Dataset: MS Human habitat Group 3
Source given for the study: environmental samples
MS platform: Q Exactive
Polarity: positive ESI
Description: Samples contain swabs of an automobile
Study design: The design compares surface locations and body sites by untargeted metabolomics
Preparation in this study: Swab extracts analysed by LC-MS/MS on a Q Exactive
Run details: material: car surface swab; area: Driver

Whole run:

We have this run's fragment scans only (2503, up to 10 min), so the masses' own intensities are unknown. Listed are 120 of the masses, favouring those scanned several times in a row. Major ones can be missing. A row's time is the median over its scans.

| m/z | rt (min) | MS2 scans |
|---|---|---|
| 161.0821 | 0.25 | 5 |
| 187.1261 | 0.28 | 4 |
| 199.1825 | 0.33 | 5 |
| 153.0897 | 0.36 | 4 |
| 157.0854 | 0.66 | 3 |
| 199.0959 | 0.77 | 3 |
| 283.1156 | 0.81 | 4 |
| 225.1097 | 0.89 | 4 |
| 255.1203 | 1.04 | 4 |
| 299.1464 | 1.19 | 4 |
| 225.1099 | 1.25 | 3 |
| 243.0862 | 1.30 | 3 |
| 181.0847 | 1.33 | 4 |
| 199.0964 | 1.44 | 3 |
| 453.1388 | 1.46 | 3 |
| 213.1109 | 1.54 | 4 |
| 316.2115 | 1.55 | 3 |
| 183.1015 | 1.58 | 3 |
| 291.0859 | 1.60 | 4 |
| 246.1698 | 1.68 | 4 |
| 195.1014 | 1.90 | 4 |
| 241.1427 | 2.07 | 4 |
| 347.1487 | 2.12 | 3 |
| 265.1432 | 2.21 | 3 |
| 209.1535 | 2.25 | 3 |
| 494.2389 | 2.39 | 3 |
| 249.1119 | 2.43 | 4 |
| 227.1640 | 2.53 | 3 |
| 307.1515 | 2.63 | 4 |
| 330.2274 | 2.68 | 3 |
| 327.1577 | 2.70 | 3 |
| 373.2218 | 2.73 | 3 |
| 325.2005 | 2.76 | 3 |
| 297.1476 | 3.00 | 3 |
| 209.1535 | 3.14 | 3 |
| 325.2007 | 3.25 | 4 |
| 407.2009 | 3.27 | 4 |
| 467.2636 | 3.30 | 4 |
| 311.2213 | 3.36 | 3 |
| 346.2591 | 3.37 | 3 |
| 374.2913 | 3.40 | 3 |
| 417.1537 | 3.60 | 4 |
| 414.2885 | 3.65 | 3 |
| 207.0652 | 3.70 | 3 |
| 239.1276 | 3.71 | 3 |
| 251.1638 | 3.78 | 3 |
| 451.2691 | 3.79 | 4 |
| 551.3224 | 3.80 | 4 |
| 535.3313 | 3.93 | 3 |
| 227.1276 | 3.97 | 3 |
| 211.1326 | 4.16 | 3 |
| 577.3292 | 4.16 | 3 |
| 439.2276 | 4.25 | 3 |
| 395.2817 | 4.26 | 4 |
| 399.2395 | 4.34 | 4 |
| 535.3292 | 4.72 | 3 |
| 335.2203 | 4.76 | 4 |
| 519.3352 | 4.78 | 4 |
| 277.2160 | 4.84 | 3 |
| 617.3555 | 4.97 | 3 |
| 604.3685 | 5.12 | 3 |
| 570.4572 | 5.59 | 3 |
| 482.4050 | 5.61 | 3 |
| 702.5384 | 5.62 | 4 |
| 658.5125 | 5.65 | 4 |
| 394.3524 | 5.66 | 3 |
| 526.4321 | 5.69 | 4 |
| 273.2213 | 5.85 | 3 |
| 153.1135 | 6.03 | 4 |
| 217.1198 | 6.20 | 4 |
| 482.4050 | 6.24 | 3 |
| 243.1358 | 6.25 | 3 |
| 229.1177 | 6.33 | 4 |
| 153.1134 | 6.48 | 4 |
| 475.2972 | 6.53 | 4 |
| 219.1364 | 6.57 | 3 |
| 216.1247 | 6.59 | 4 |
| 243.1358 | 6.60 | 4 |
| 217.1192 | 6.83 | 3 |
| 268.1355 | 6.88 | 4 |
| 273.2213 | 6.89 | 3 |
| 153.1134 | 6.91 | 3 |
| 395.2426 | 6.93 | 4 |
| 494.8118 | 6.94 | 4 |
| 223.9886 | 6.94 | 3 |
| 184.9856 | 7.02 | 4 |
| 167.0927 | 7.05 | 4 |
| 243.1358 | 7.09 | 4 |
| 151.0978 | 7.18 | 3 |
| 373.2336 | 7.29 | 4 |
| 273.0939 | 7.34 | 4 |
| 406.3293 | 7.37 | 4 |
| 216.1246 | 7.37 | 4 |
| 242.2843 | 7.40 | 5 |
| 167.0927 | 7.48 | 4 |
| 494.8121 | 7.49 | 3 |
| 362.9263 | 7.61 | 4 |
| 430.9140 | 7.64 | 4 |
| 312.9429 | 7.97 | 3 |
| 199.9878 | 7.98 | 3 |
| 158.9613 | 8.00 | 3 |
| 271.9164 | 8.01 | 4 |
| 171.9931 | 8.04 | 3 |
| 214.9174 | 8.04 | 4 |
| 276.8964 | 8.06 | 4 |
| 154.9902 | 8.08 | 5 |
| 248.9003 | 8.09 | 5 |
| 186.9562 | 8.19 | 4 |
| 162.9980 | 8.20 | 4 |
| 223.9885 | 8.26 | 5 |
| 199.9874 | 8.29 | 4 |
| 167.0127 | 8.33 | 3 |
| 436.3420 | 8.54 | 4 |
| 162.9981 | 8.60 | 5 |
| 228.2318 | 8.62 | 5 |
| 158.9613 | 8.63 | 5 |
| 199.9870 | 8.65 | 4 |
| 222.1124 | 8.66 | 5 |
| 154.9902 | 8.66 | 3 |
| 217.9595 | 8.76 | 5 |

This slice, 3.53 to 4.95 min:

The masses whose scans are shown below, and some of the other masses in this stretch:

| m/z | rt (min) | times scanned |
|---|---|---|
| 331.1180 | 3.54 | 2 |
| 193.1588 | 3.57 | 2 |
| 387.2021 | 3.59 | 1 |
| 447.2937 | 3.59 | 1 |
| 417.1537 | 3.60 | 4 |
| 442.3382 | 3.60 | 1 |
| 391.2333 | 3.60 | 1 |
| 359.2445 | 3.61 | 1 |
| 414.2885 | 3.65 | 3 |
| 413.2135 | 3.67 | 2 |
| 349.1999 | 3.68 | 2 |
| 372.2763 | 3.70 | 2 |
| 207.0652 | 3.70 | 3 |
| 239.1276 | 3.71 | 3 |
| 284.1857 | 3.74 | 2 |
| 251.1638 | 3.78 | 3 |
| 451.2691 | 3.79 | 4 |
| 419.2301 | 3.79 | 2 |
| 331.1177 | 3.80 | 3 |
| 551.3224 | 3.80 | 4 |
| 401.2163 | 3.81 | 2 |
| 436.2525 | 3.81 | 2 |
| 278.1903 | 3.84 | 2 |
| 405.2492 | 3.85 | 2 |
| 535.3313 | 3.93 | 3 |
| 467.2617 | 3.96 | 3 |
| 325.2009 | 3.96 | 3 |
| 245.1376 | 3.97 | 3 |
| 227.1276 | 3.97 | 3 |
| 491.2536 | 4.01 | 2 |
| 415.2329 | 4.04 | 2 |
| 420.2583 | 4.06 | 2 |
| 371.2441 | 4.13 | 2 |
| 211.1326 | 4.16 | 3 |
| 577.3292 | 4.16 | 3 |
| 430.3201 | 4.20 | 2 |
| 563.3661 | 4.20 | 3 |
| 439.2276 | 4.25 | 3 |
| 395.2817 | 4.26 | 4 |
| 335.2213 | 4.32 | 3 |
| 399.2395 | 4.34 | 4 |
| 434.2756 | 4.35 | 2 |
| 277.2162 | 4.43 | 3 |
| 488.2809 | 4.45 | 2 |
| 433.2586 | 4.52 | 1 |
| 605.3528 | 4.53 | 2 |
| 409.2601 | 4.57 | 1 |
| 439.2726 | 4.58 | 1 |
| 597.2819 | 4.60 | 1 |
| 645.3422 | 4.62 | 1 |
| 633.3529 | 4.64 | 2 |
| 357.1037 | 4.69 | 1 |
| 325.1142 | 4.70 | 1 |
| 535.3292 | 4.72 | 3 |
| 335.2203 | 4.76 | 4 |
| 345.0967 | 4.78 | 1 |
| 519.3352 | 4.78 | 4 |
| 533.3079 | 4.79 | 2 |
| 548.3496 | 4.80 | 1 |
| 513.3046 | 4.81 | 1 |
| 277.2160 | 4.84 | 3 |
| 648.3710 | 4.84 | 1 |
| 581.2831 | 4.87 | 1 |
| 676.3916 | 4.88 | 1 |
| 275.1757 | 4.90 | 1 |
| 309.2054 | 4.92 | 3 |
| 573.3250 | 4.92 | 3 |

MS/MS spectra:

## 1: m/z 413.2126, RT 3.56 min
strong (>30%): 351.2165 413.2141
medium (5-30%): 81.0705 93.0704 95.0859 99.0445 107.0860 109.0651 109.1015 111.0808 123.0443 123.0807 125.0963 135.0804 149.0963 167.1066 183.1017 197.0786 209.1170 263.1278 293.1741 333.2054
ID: By mass alone: 123.0443 C7H7O2+, 111.0808 C7H11O+, 109.1015 C8H13+, 109.0651 C7H9O+, 107.0860 C8H11+, 99.0445 C5H7O2+, 95.0859 C7H11+, 93.0704 C7H9+, 81.0705 C6H9+. No confident formula. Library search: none.

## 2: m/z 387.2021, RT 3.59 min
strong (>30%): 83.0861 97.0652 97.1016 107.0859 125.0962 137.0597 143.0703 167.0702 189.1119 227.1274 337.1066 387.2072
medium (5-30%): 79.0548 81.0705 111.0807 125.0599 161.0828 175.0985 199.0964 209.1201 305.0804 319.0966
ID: By mass alone: 143.0703 C7H11O3+, 125.0599 C7H9O2+, 111.0807 C7H11O+, 107.0859 C8H11+, 97.1016 C7H13+, 97.0652 C6H9O+, 83.0861 C6H11+, 81.0705 C6H9+, 79.0548 C6H7+. Formula candidates: C20H27N4O4+, score 0.27; C19H31O8+, score 0.23. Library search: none.

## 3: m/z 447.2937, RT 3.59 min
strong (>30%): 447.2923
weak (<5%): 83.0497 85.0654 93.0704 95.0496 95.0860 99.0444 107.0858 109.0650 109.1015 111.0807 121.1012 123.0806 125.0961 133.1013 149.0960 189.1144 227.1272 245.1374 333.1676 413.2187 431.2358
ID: [M+Na]+ of C21H44O8; probably PPG (7), CC(O)COC(C)COC(C)COC(C)COC(C)COC(C)COC(C)CO or a near isomer. Confidence 0.73. Likely class: Organooxygen compounds. Another ion of the same compound would help confirm this.
Peak formulas, by exact mass:
- 83.0497 C5H7O+
- 85.0654 C5H9O+
- 93.0704 C7H9+
- 95.0496 C6H7O+
- 95.0860 C7H11+
- 99.0444 C5H7O2+
- 107.0858 C8H11+
- 109.0650 C7H9O+
- 109.1015 C8H13+
- 111.0807 C7H11O+
- 227.1272 C12H19O4+
- 447.2923 C21H44NaO8+ precursor

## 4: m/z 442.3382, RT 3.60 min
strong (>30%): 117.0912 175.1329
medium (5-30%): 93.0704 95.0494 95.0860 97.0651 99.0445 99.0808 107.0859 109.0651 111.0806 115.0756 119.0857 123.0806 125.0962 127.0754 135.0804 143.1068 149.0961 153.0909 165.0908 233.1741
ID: Appears at about the same time as scan 3, and together they fit one molecule, C21H44O8, as [M+Na]+ there and [M+NH4]+ here. [M+NH4]+ of C21H44O8; probably PPG (7), CC(O)COC(C)COC(C)COC(C)COC(C)COC(C)COC(C)CO or a near isomer. Confidence 0.78.
Candidates for C21H44O8 [M+NH4]+, with the chance of each:
- 43% PPG (7), CC(O)COC(C)COC(C)COC(C)COC(C)COC(C)COC(C)CO
- 10% OCCCOCCCOCCCOCCCOCCCOCCCOCCCO
- 7% CC(O)COCC(C)OCC(C)OCC(C)OCC(C)OCC(C)OCC(C)O
- 40% none of these
Peak formulas, by exact mass:
- 93.0704 C7H9+
- 95.0494 C6H7O+
- 95.0860 C7H11+
- 97.0651 C6H9O+
- 99.0445 C5H7O2+
- 99.0808 C6H11O+
- 107.0859 C8H11+
- 109.0651 C7H9O+
- 111.0806 C7H11O+
- 115.0756 C6H11O2+
- 117.0912 C6H13O2+
- 119.0857 C9H11+
- 127.0754 C7H11O2+
- 143.1068 C8H15O2+
- 153.0909 C9H13O2+
- 165.0908 C10H13O2+
- 175.1329 C9H19O3+
- 233.1741 C12H25O4+

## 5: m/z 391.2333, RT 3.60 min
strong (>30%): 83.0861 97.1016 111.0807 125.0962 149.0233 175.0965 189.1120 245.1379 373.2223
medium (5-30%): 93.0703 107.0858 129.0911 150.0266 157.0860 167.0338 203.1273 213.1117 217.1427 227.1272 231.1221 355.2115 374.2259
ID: Best ion formula, uncertain: C19H35O8+.
Peak formulas, by exact mass:
- 83.0861 C6H11+
- 93.0703 C7H9+
- 97.1016 C7H13+
- 107.0858 C8H11+
- 111.0807 C7H11O+
- 129.0911 C7H13O2+
- 149.0233 C8H5O3+
- 157.0860 C8H13O3+
- 167.0338 C8H7O4+
- 175.0965 C8H15O4+
- 189.1120 C9H17O4+
- 203.1273 C10H19O4+
- 213.1117 C11H17O4+
- 217.1427 C11H21O4+
- 227.1272 C12H19O4+
- 231.1221 C11H19O5+
- 245.1379 C12H21O5+
- 355.2115 C19H31O6+ (loss of 2 H2O)
- 373.2223 C19H33O7+ (loss of H2O)

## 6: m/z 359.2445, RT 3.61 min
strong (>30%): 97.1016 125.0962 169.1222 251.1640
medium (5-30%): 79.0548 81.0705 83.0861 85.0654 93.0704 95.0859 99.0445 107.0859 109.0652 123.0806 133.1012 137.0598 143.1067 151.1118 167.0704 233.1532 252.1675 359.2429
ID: By mass alone: 151.1118 C10H15O+, 143.1067 C8H15O2+, 109.0652 C7H9O+, 107.0859 C8H11+, 99.0445 C5H7O2+, 97.1016 C7H13+, 95.0859 C7H11+, 93.0704 C7H9+, 85.0654 C5H9O+, 83.0861 C6H11+, 81.0705 C6H9+, 79.0548 C6H7+. Formula candidates: C20H31N4O2+, score 0.23. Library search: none.

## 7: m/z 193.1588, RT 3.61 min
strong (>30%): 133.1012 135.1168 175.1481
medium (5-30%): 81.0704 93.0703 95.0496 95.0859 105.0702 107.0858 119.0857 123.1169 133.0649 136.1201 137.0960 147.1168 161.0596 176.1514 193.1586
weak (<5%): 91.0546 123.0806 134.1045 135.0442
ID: Likely formula C13H20O ([M+H]+, ion C13H21O+). Confidence 0.80.
Candidates for C13H20O [M+H]+, with the chance of each:
- 10% Ionone, CC(=O)C=CC1C(C)=CCCC1(C)C
- 5% 1-(3-methyl-6-prop-1-en-2-ylcyclohex-2-en-1-yl)propan-2-one, C=C(C)C1CCC(C)=CC1CC(C)=O
- 4% pseudoionone, CC(=O)C=CC=C(C)CCC=C(C)C
- 81% none of these
Peak formulas, by exact mass:
- 81.0704 C6H9+
- 93.0703 C7H9+
- 95.0496 C6H7O+ (loss of C7H14)
- 95.0859 C7H11+ (loss of C6H10O)
- 105.0702 C8H9+ (loss of C5H12O)
- 107.0858 C8H11+ (loss of C5H10O)
- 119.0857 C9H11+ (loss of C4H10O)
- 123.1169 C9H15+ (loss of C4H6O)
- 135.1168 C10H15+ (loss of C3H6O)
- 137.0960 C9H13O+ (loss of C4H8)
- 147.1168 C11H15+ (loss of C2H6O)
- 175.1481 C13H19+ (loss of H2O)
- 193.1586 C13H21O+ precursor

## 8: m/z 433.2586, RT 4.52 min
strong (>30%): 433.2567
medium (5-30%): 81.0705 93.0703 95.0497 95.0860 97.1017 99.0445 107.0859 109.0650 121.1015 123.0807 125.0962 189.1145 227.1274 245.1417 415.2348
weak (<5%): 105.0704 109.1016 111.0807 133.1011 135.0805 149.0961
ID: Formula candidates: C25H37O6+, score 0.74. Assuming C25H37O6+: fragments: 227.1274 C12H19O4+, 111.0807 C7H11O+, 109.1016 C8H13+, 109.0650 C7H9O+, 107.0859 C8H11+, 105.0704 C8H9+, 99.0445 C5H7O2+, 97.1017 C7H13+, 95.0860 C7H11+, 95.0497 C6H7O+, 93.0703 C7H9+, 81.0705 C6H9+. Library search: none.

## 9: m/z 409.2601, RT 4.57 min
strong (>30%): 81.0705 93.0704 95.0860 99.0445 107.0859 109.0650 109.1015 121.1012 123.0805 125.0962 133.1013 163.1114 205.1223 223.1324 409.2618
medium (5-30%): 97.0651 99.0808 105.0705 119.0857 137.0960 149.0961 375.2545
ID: By mass alone: 137.0960 C9H13O+, 119.0857 C9H11+, 109.1015 C8H13+, 109.0650 C7H9O+, 107.0859 C8H11+, 105.0705 C8H9+, 99.0808 C6H11O+, 99.0445 C5H7O2+, 97.0651 C6H9O+, 95.0860 C7H11+, 93.0704 C7H9+, 81.0705 C6H9+. Formula candidates: C24H33N4O2+, score 0.31. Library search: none. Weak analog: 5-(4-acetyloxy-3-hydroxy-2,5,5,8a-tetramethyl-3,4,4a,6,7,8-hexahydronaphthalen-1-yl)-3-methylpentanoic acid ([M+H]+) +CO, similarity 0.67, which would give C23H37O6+.

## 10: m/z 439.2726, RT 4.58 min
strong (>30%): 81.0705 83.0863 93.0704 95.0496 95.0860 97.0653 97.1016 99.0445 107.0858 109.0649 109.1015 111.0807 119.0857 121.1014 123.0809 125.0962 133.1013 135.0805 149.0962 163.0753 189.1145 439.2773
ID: By mass alone: 119.0857 C9H11+, 111.0807 C7H11O+, 109.1015 C8H13+, 109.0649 C7H9O+, 107.0858 C8H11+, 99.0445 C5H7O2+, 97.1016 C7H13+, 97.0653 C6H9O+, 95.0860 C7H11+, 95.0496 C6H7O+, 93.0704 C7H9+, 83.0863 C6H11+, 81.0705 C6H9+. Formula candidates: C21H43O7S+, score 0.17. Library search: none.

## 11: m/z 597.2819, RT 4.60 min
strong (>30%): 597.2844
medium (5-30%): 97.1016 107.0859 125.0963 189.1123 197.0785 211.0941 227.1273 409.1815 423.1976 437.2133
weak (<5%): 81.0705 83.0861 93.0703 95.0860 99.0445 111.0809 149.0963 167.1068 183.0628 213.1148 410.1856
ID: By mass alone: 111.0809 C7H11O+, 107.0859 C8H11+, 99.0445 C5H7O2+, 97.1016 C7H13+, 95.0860 C7H11+, 93.0703 C7H9+, 83.0861 C6H11+, 81.0705 C6H9+. Formula candidates: C35H42NaO7+, score 0.09. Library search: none.

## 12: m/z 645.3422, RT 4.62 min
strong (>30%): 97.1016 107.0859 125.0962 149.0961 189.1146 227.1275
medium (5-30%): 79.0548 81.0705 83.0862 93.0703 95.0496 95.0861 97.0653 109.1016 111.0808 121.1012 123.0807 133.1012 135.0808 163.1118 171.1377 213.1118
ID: By mass alone: 163.1118 C11H15O+, 111.0808 C7H11O+, 109.1016 C8H13+, 107.0859 C8H11+, 97.1016 C7H13+, 97.0653 C6H9O+, 95.0861 C7H11+, 95.0496 C6H7O+, 93.0703 C7H9+, 83.0862 C6H11+, 81.0705 C6H9+, 79.0548 C6H7+. No confident formula. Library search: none.

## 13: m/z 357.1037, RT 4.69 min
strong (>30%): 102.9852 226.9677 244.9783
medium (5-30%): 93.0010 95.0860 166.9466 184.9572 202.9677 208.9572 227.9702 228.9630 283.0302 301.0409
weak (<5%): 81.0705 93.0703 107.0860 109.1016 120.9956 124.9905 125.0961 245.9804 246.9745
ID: Mass differences fit C4H8 to 301.0409. By mass alone: 95.0860 C7H11+. Formula candidates: C13H25O7S2+, score 0.44. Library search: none.

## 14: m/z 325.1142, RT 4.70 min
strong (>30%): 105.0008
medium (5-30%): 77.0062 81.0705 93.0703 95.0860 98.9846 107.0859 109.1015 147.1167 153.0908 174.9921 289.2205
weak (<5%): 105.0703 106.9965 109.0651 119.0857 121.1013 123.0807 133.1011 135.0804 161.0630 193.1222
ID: By mass alone: 147.1167 C11H15+, 109.1015 C8H13+, 107.0859 C8H11+, 95.0860 C7H11+, 93.0703 C7H9+, 81.0705 C6H9+. No confident formula. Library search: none.

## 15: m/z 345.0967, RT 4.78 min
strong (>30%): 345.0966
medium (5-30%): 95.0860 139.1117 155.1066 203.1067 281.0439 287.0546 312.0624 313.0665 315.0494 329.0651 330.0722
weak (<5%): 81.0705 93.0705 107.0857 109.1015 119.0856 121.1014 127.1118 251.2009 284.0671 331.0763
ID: Ion formula C18H17O7+; adduct and structure open. Confidence 1.00. Likely class: Flavonoids.
Peak formulas, by exact mass:
- 81.0705 C6H9+
- 93.0705 C7H9+
- 95.0860 C7H11+
- 107.0857 C8H11+
- 119.0856 C9H11+
- 281.0439 C16H9O5+
- 284.0671 C16H12O5+•
- 287.0546 C15H11O6+ (loss of C3H6O)
- 312.0624 C17H12O6+•
- 315.0494 C16H11O7+ (loss of C2H6)
- 329.0651 C17H13O7+ (loss of CH4)
- 345.0966 C18H17O7+ precursor

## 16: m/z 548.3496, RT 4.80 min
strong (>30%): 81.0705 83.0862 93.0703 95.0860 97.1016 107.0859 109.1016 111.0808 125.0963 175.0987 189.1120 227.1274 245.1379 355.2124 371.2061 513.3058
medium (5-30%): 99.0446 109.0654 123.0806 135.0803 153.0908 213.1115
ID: By mass alone: 111.0808 C7H11O+, 109.1016 C8H13+, 109.0654 C7H9O+, 107.0859 C8H11+, 99.0446 C5H7O2+, 97.1016 C7H13+, 95.0860 C7H11+, 93.0703 C7H9+, 83.0862 C6H11+, 81.0705 C6H9+. No confident formula. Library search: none.

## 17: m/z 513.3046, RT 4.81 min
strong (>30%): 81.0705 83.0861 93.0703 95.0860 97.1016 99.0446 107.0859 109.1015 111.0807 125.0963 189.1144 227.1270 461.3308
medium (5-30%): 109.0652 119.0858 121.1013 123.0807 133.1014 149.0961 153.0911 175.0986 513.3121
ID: By mass alone: 119.0858 C9H11+, 111.0807 C7H11O+, 109.1015 C8H13+, 109.0652 C7H9O+, 107.0859 C8H11+, 99.0446 C5H7O2+, 97.1016 C7H13+, 95.0860 C7H11+, 93.0703 C7H9+, 83.0861 C6H11+, 81.0705 C6H9+. No confident formula. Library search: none.

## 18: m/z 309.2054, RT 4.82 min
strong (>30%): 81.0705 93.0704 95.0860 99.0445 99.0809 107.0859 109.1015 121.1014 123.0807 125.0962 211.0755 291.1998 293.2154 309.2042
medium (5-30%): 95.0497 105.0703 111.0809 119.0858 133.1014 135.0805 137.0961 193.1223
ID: By mass alone: 137.0961 C9H13O+, 119.0858 C9H11+, 111.0809 C7H11O+, 109.1015 C8H13+, 107.0859 C8H11+, 105.0703 C8H9+, 99.0809 C6H11O+, 99.0445 C5H7O2+, 95.0860 C7H11+, 95.0497 C6H7O+, 93.0704 C7H9+, 81.0705 C6H9+. No confident formula. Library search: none.

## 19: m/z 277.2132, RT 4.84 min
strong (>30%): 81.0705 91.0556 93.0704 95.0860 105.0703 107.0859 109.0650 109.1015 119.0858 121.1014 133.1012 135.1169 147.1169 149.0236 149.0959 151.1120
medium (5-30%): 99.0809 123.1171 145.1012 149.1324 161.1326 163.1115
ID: By mass alone: 123.1171 C9H15+, 109.1015 C8H13+, 99.0809 C6H11O+, 95.0860 C7H11+, 81.0705 C6H9+. No confident formula. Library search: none.

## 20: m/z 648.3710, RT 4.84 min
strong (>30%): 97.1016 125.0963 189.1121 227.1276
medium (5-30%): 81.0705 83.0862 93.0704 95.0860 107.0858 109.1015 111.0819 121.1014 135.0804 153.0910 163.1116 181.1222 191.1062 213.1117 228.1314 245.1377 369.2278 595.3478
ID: By mass alone: 109.1015 C8H13+, 107.0858 C8H11+, 97.1016 C7H13+, 95.0860 C7H11+, 93.0704 C7H9+, 83.0862 C6H11+, 81.0705 C6H9+. Formula candidates: C33H55NNaO10+, score 0.10. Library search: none.

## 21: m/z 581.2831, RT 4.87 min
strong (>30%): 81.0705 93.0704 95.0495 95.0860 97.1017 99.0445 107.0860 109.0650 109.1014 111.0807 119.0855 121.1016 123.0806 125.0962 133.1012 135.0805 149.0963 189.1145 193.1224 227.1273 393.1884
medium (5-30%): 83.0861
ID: By mass alone: 119.0855 C9H11+, 111.0807 C7H11O+, 109.1014 C8H13+, 109.0650 C7H9O+, 107.0860 C8H11+, 99.0445 C5H7O2+, 97.1017 C7H13+, 95.0860 C7H11+, 95.0495 C6H7O+, 93.0704 C7H9+, 83.0861 C6H11+, 81.0705 C6H9+. No confident formula. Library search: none.

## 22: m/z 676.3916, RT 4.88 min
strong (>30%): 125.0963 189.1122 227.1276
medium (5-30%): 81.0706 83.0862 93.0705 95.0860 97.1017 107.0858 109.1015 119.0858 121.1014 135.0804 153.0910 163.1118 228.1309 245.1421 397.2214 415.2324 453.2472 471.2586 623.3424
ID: By mass alone: 163.1118 C11H15O+, 119.0858 C9H11+, 109.1015 C8H13+, 107.0858 C8H11+, 97.1017 C7H13+, 95.0860 C7H11+, 93.0705 C7H9+, 83.0862 C6H11+, 81.0706 C6H9+. Formula candidates: C33H58NO13+, score 0.18. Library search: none.

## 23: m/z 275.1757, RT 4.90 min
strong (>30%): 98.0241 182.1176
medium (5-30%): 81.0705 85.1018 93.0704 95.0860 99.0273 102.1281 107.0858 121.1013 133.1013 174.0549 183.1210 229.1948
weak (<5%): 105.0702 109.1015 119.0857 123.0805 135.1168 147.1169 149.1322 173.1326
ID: Likely formula C16H22N2O2 ([M+H]+, ion C16H23N2O2+). Confidence 0.88. Likely class: Benzene and substituted derivatives. A better scan would help confirm this.
Peak formulas, by exact mass:
- 81.0705 C6H9+
- 85.1018 C6H13+
- 93.0704 C7H9+
- 95.0860 C7H11+
- 98.0241 C4H4NO2+
- 102.1281 C6H16N+
- 107.0858 C8H11+
- 109.1015 C8H13+
- 119.0857 C9H11+
- 135.1168 C10H15+
- 147.1169 C11H15+
- 174.0549 C10H8NO2+
- 182.1176 C10H16NO2+ (loss of C6H7N)

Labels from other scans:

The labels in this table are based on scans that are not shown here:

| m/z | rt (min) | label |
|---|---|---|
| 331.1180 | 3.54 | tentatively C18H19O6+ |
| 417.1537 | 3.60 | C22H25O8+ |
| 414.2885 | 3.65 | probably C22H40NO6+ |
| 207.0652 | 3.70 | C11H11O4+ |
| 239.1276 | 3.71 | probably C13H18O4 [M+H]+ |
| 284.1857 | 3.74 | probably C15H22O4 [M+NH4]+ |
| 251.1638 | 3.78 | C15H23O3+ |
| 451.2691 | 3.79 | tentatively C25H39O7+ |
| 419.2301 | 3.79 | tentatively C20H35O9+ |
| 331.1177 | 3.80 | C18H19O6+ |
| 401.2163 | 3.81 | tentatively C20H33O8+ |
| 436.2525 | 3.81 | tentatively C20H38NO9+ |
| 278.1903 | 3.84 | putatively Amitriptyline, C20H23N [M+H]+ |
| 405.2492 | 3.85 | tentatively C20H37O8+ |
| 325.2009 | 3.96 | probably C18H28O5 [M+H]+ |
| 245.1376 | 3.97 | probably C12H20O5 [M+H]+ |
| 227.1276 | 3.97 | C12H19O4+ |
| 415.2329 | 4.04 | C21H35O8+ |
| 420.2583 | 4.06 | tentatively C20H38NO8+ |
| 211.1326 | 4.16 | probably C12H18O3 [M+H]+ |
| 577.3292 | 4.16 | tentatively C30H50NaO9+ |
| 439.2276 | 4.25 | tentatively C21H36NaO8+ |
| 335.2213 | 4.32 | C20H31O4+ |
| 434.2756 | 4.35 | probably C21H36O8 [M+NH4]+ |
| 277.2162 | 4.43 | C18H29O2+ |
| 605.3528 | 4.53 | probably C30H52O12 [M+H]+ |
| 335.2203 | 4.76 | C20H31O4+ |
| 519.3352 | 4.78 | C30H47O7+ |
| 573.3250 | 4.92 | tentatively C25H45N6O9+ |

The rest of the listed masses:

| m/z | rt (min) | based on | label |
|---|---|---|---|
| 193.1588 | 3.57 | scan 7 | probably C13H20O [M+H]+ |
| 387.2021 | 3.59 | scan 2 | unlabelled |
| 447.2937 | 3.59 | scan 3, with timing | probably [M+Na]+ of the molecule that gives 442.3382 (likely PPG (7) or an isomer), usually a lab contaminant |
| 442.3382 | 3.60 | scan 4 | likely PPG (7) or an isomer, C21H44O8 [M+NH4]+, usually a lab contaminant |
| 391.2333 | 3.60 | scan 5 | tentatively C19H35O8+ |
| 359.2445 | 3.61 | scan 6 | unlabelled |
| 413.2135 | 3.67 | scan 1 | unlabelled |
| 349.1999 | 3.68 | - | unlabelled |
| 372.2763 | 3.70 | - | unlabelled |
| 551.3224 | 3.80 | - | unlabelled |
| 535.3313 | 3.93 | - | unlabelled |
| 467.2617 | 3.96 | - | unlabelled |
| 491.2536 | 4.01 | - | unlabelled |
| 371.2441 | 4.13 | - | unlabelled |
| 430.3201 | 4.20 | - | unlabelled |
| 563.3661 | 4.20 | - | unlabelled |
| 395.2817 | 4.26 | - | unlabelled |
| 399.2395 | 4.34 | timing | probably [M+H-H2O]+ of the molecule that gives 434.2756 (C21H36O8) |
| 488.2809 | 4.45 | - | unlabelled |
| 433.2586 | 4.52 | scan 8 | unlabelled |
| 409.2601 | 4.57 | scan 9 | unlabelled |
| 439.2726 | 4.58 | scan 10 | unlabelled |
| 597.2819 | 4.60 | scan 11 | unlabelled |
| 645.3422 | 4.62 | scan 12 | unlabelled |
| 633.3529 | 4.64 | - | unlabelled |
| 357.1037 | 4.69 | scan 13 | unlabelled |
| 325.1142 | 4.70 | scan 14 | unlabelled |
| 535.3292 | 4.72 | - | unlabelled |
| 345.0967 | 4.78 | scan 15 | C18H17O7+ |
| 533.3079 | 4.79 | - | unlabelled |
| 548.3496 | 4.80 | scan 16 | unlabelled |
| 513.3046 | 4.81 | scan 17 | unlabelled |
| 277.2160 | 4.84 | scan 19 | unlabelled |
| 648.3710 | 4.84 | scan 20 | unlabelled |
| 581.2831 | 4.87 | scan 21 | unlabelled |
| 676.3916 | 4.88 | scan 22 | unlabelled |
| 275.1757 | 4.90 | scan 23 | probably C16H22N2O2 [M+H]+ |
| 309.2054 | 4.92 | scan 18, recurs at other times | unlabelled (perhaps background, or a peak's tail) |

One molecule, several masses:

- At 3.60 min, 2 masses probably come from one molecule, likely PPG (7) or an isomer (C21H44O8), usually a lab contaminant: 442.3382 [M+NH4]+ and 447.2937 [M+Na]+.
- At 4.35 min, 2 masses probably come from one molecule, C21H36O8: 434.2756 [M+NH4]+ and 399.2395 [M+H-H2O]+.